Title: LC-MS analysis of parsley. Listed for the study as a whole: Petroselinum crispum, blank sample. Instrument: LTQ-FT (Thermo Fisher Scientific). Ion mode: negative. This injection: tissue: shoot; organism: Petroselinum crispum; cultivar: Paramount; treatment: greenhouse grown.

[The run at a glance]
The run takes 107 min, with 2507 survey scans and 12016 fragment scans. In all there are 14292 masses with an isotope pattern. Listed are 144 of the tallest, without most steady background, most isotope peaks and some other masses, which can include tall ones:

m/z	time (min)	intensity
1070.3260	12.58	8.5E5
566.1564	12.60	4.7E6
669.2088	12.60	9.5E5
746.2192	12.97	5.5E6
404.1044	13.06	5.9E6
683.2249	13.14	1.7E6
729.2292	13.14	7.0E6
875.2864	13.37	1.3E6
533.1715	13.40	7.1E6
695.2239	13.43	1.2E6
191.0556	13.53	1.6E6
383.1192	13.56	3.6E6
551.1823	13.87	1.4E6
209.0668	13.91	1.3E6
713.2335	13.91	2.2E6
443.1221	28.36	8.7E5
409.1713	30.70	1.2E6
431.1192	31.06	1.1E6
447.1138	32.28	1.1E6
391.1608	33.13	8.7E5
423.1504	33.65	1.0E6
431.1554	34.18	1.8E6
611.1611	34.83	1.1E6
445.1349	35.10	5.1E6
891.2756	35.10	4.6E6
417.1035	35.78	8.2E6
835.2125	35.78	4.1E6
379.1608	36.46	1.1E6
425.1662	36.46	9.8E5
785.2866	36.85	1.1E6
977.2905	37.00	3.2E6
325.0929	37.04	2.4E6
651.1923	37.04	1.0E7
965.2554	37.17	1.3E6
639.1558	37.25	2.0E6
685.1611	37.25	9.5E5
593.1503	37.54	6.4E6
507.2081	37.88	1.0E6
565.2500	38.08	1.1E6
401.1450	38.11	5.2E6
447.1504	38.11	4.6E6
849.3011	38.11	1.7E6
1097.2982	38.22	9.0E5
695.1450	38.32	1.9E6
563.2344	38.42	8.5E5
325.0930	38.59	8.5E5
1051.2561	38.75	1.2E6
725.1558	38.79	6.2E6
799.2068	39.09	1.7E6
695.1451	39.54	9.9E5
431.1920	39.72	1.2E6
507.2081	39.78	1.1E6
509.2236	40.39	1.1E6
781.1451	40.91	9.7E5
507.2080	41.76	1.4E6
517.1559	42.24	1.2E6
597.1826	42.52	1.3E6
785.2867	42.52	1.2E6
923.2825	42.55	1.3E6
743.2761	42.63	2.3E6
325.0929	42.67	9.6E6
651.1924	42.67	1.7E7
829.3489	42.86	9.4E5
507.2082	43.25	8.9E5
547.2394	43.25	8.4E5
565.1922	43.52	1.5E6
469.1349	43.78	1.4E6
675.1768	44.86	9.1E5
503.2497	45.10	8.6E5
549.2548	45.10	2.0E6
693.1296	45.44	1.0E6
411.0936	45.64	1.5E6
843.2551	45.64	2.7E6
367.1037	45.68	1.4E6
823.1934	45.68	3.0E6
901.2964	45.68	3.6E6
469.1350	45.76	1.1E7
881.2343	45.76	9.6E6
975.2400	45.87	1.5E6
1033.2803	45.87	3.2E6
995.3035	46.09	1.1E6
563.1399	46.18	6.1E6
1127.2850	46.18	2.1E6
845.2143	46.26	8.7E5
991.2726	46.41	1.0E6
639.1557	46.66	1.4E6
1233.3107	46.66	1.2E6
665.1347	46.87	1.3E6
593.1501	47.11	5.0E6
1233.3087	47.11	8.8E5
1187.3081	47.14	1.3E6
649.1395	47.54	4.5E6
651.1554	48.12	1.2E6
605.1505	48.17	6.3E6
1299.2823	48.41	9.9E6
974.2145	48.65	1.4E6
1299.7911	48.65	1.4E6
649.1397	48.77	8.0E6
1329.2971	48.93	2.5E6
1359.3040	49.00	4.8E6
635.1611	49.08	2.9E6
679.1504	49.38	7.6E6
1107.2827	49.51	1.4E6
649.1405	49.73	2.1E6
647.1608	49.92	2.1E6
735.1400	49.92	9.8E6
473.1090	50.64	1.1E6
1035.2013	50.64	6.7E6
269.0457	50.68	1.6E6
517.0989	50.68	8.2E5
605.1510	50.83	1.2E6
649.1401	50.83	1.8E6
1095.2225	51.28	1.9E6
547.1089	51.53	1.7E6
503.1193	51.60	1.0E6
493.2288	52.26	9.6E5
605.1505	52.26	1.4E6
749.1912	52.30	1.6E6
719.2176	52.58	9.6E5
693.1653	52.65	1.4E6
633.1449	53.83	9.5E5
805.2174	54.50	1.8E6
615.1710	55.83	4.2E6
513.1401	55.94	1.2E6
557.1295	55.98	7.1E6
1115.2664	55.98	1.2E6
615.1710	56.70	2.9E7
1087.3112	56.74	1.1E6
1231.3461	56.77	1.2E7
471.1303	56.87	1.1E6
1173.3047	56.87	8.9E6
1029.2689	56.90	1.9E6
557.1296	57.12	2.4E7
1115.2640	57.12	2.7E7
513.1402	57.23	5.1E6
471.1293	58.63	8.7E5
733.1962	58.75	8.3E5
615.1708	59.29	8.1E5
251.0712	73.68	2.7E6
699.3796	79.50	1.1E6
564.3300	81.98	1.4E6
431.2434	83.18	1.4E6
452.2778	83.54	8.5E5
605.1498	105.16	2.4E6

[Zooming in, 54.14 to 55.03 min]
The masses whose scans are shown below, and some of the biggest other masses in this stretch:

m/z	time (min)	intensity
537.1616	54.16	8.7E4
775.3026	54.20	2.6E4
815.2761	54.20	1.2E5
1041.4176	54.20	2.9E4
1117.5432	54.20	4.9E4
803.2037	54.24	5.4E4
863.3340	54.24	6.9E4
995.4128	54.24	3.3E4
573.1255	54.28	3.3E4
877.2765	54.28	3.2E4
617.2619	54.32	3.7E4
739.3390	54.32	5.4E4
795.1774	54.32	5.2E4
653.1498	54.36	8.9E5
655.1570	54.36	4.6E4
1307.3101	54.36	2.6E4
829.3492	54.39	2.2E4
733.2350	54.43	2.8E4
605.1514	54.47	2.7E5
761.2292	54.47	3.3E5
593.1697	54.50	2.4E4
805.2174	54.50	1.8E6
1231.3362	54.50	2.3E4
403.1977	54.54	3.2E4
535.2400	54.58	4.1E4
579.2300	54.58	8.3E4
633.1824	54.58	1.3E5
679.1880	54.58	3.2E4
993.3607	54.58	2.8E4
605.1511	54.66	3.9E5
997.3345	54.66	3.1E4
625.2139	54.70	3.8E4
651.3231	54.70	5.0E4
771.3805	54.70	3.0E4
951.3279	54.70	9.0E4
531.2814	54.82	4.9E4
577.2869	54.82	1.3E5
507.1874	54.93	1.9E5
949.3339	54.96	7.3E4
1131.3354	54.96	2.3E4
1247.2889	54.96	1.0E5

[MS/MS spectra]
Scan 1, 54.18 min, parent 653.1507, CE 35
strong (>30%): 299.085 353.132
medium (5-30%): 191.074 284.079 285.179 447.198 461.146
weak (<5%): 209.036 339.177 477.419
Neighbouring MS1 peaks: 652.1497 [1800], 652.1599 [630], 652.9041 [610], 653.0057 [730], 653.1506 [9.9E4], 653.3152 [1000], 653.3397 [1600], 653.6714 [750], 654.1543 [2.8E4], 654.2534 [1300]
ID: Best ion formula, uncertain: C32H28F3N4O4S2-. This scan alone may not settle the call.
Chance of each structure for C32H29F3N4O4S2 [M-H]-:
  CCCCc1nn(-c2ccccc2C(F)(F)F)c(=O)n1Cc1ccc(-c2ccccc2S(=O)(=O)NC(=O)c2sccc2C)cc1 (0.11)
  CCCCc1nn(-c2ccccc2C(F)(F)F)c(=O)n1Cc1ccc(-c2ccccc2S(=O)(=O)NC(=O)c2ccc(C)s2)cc1 (0.08)
  other (0.81)

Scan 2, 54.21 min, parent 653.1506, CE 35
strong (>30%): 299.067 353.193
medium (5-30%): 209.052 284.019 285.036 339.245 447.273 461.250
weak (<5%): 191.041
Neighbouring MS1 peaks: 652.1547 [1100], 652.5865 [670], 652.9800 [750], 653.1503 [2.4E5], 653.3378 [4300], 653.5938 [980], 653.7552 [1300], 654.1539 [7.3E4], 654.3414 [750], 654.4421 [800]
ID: Best ion formula, uncertain: C32H28F3N4O4S2-. This scan alone may not settle the call.

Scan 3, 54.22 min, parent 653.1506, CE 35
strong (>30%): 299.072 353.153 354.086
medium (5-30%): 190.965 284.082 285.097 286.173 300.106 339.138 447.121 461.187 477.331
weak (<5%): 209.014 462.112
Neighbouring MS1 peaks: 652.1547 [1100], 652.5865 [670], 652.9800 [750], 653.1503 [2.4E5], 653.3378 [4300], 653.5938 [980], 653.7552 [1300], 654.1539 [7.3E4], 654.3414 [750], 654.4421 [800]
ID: Best ion formula, uncertain: C32H28F3N4O4S2-. This scan alone may not settle the call.

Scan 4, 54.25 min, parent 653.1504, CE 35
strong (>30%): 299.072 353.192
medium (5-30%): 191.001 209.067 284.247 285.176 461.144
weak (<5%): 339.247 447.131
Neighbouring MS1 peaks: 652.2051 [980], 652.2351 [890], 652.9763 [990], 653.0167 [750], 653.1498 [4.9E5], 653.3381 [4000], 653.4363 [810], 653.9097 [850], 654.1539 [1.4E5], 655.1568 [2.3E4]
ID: Best ion formula, uncertain: C32H28F3N4O4S2-. This scan alone may not settle the call.

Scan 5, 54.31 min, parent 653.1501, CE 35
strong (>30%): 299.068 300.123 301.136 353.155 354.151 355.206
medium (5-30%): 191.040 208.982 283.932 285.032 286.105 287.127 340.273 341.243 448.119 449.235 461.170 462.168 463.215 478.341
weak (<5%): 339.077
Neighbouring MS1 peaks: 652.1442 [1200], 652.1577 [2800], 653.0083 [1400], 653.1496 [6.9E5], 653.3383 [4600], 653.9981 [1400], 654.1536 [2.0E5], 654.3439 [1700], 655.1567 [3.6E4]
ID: Best ion formula, uncertain: C32H28F3N4O4S2-. This scan alone may not settle the call.
Peak formulas, by exact mass:
  355.206: C26H27O-
  463.215: C29H28F3NO-•
Chance of each structure for C32H29F3N4O4S2 [M-H]-:
  CCCCc1nn(-c2ccccc2C(F)(F)F)c(=O)n1Cc1ccc(-c2ccccc2S(=O)(=O)NC(=O)c2sccc2C)cc1 (0.19)
  CCCCc1nn(-c2ccccc2C(F)(F)F)c(=O)n1Cc1ccc(-c2ccccc2S(=O)(=O)NC(=O)c2ccc(C)s2)cc1 (0.06)
  other (0.75)

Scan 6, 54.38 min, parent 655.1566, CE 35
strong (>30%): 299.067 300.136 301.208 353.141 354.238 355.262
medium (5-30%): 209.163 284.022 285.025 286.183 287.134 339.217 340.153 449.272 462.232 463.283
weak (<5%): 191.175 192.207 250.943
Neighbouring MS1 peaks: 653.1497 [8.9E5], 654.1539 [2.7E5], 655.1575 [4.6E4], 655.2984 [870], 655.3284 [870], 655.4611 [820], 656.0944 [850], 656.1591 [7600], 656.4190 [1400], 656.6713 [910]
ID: Best ion formula, uncertain: C32H28F3N4O4S2-. The selected precursor is its M+2 isotope peak.

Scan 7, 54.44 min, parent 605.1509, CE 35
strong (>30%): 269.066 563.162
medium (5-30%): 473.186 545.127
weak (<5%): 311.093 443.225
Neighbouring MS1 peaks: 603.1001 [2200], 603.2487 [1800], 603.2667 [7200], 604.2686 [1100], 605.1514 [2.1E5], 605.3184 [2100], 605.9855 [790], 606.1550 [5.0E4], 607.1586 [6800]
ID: Best ion formula, uncertain: C28H29O15-. This scan alone may not settle the call.

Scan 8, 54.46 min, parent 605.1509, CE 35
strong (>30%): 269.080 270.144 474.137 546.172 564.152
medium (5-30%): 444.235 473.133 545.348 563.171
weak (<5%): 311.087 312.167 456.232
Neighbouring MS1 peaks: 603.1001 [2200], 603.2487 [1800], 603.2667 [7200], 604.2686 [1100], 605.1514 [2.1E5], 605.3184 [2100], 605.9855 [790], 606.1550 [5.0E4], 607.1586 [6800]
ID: Best ion formula, uncertain: C28H29O15-. This scan alone may not settle the call.

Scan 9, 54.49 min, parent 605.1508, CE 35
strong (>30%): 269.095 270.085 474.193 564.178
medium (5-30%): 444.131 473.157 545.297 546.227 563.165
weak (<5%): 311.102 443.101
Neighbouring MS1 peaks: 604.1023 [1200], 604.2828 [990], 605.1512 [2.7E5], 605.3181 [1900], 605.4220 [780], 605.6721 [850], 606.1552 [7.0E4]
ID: Best ion formula, uncertain: C28H29O15-. This scan alone may not settle the call. Some main peaks are unassigned, so the spectrum may be mixed.

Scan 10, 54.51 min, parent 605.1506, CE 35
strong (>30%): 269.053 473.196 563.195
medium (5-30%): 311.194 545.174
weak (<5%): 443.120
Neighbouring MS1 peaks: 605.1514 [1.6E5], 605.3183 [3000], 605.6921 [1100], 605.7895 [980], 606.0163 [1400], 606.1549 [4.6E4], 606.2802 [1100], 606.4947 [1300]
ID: Best ion formula, uncertain: C28H29O15-. This scan alone may not settle the call. Some main peaks are unassigned, so the spectrum may be mixed.

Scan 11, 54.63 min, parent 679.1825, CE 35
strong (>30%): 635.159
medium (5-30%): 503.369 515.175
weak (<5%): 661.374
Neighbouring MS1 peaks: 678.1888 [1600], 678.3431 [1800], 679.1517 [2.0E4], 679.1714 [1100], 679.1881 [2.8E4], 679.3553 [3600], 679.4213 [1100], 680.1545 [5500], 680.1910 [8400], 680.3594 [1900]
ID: Ranked ion formulas (unconfirmed): C26H35N2O19-, score 0.09. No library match.

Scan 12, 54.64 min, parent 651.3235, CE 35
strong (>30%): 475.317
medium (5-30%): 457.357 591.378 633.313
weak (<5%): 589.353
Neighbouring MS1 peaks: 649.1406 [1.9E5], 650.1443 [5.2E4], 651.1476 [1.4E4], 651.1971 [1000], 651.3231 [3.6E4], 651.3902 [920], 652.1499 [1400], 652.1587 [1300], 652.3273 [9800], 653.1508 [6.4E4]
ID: C38H46F3N2O2S- fits the precursor's mass; [M-H]- of C38H47F3N2O2S. Structure not assigned.
Peak formulas, by exact mass:
  457.357: C32H45N2-
  633.313: C38H44F3N2OS-

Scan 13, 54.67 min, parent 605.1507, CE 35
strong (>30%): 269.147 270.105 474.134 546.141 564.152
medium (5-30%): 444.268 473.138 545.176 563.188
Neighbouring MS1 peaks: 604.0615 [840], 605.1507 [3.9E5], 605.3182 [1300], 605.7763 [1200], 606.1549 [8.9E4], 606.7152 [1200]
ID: Best ion formula, uncertain: C28H29O15-. This scan alone may not settle the call.

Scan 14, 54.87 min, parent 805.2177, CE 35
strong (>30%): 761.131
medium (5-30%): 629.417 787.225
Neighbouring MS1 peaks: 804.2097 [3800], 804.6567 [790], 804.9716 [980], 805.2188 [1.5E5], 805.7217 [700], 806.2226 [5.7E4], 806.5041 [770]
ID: Best ion formula, uncertain: C37H41O20-. This scan alone may not settle the call. Some main peaks are unassigned, so the spectrum may be mixed.

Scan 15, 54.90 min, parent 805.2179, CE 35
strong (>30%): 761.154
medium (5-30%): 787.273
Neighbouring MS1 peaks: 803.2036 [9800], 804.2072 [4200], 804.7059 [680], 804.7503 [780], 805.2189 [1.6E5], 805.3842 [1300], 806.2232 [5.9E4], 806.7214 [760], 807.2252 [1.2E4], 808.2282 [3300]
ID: Best ion formula, uncertain: C37H41O20-. This scan alone may not settle the call.
Peak formulas, by exact mass:
  761.154: C34H33O20-

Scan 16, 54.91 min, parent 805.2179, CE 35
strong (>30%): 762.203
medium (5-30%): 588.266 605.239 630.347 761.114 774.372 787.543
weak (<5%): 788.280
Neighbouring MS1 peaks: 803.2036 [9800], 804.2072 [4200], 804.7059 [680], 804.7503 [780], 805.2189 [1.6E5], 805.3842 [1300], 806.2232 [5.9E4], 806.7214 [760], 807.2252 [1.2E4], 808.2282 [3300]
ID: Best ion formula, uncertain: C37H41O20-. This scan alone may not settle the call.
Peak formulas, by exact mass:
  605.239: C34H37O10-
  762.203: C35H38O19-•

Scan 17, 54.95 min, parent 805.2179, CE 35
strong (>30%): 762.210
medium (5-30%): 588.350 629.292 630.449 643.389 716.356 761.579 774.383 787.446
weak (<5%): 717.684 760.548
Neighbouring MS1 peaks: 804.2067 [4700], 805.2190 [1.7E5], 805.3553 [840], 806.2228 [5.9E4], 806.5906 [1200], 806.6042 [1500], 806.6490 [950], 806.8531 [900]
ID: Best ion formula, uncertain: C37H41O20-. This scan alone may not settle the call. Some main peaks are unassigned, so the spectrum may be mixed.

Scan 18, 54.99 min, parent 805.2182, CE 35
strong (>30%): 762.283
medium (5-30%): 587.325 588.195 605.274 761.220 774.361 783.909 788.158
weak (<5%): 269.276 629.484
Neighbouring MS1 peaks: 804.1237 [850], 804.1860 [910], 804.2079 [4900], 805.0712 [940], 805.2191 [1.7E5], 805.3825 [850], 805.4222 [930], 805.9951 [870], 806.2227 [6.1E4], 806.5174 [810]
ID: Best ion formula, uncertain: C37H41O20-. This scan alone may not settle the call. Some main peaks are unassigned, so the spectrum may be mixed.

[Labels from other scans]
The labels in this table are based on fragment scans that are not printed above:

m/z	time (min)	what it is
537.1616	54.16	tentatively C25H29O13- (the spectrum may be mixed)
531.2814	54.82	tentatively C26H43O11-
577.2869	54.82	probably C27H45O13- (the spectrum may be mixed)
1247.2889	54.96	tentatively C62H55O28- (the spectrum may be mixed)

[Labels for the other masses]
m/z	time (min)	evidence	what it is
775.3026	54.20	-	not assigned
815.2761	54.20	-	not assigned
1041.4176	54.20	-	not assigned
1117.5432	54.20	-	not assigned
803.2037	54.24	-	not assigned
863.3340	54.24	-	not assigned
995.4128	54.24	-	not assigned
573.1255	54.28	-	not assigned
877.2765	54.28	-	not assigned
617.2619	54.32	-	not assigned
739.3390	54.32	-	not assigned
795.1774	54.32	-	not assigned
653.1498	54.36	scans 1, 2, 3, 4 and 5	tentatively C32H28F3N4O4S2-
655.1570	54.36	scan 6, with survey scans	probably an isotope peak of 653.1498
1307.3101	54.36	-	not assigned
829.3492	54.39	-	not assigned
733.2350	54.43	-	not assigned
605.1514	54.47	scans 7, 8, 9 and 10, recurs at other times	tentatively C28H29O15- (perhaps background, or a peak's tail)
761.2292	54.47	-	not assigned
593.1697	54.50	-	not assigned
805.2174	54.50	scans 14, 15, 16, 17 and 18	tentatively C37H41O20- (the spectrum may be mixed)
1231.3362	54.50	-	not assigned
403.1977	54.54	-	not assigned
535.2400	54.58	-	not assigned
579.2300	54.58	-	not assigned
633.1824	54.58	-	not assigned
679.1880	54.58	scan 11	not assigned
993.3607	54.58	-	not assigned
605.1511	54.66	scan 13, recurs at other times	tentatively C28H29O15- (perhaps background, or a peak's tail)
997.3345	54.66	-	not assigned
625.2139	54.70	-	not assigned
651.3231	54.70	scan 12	probably C38H47F3N2O2S [M-H]-
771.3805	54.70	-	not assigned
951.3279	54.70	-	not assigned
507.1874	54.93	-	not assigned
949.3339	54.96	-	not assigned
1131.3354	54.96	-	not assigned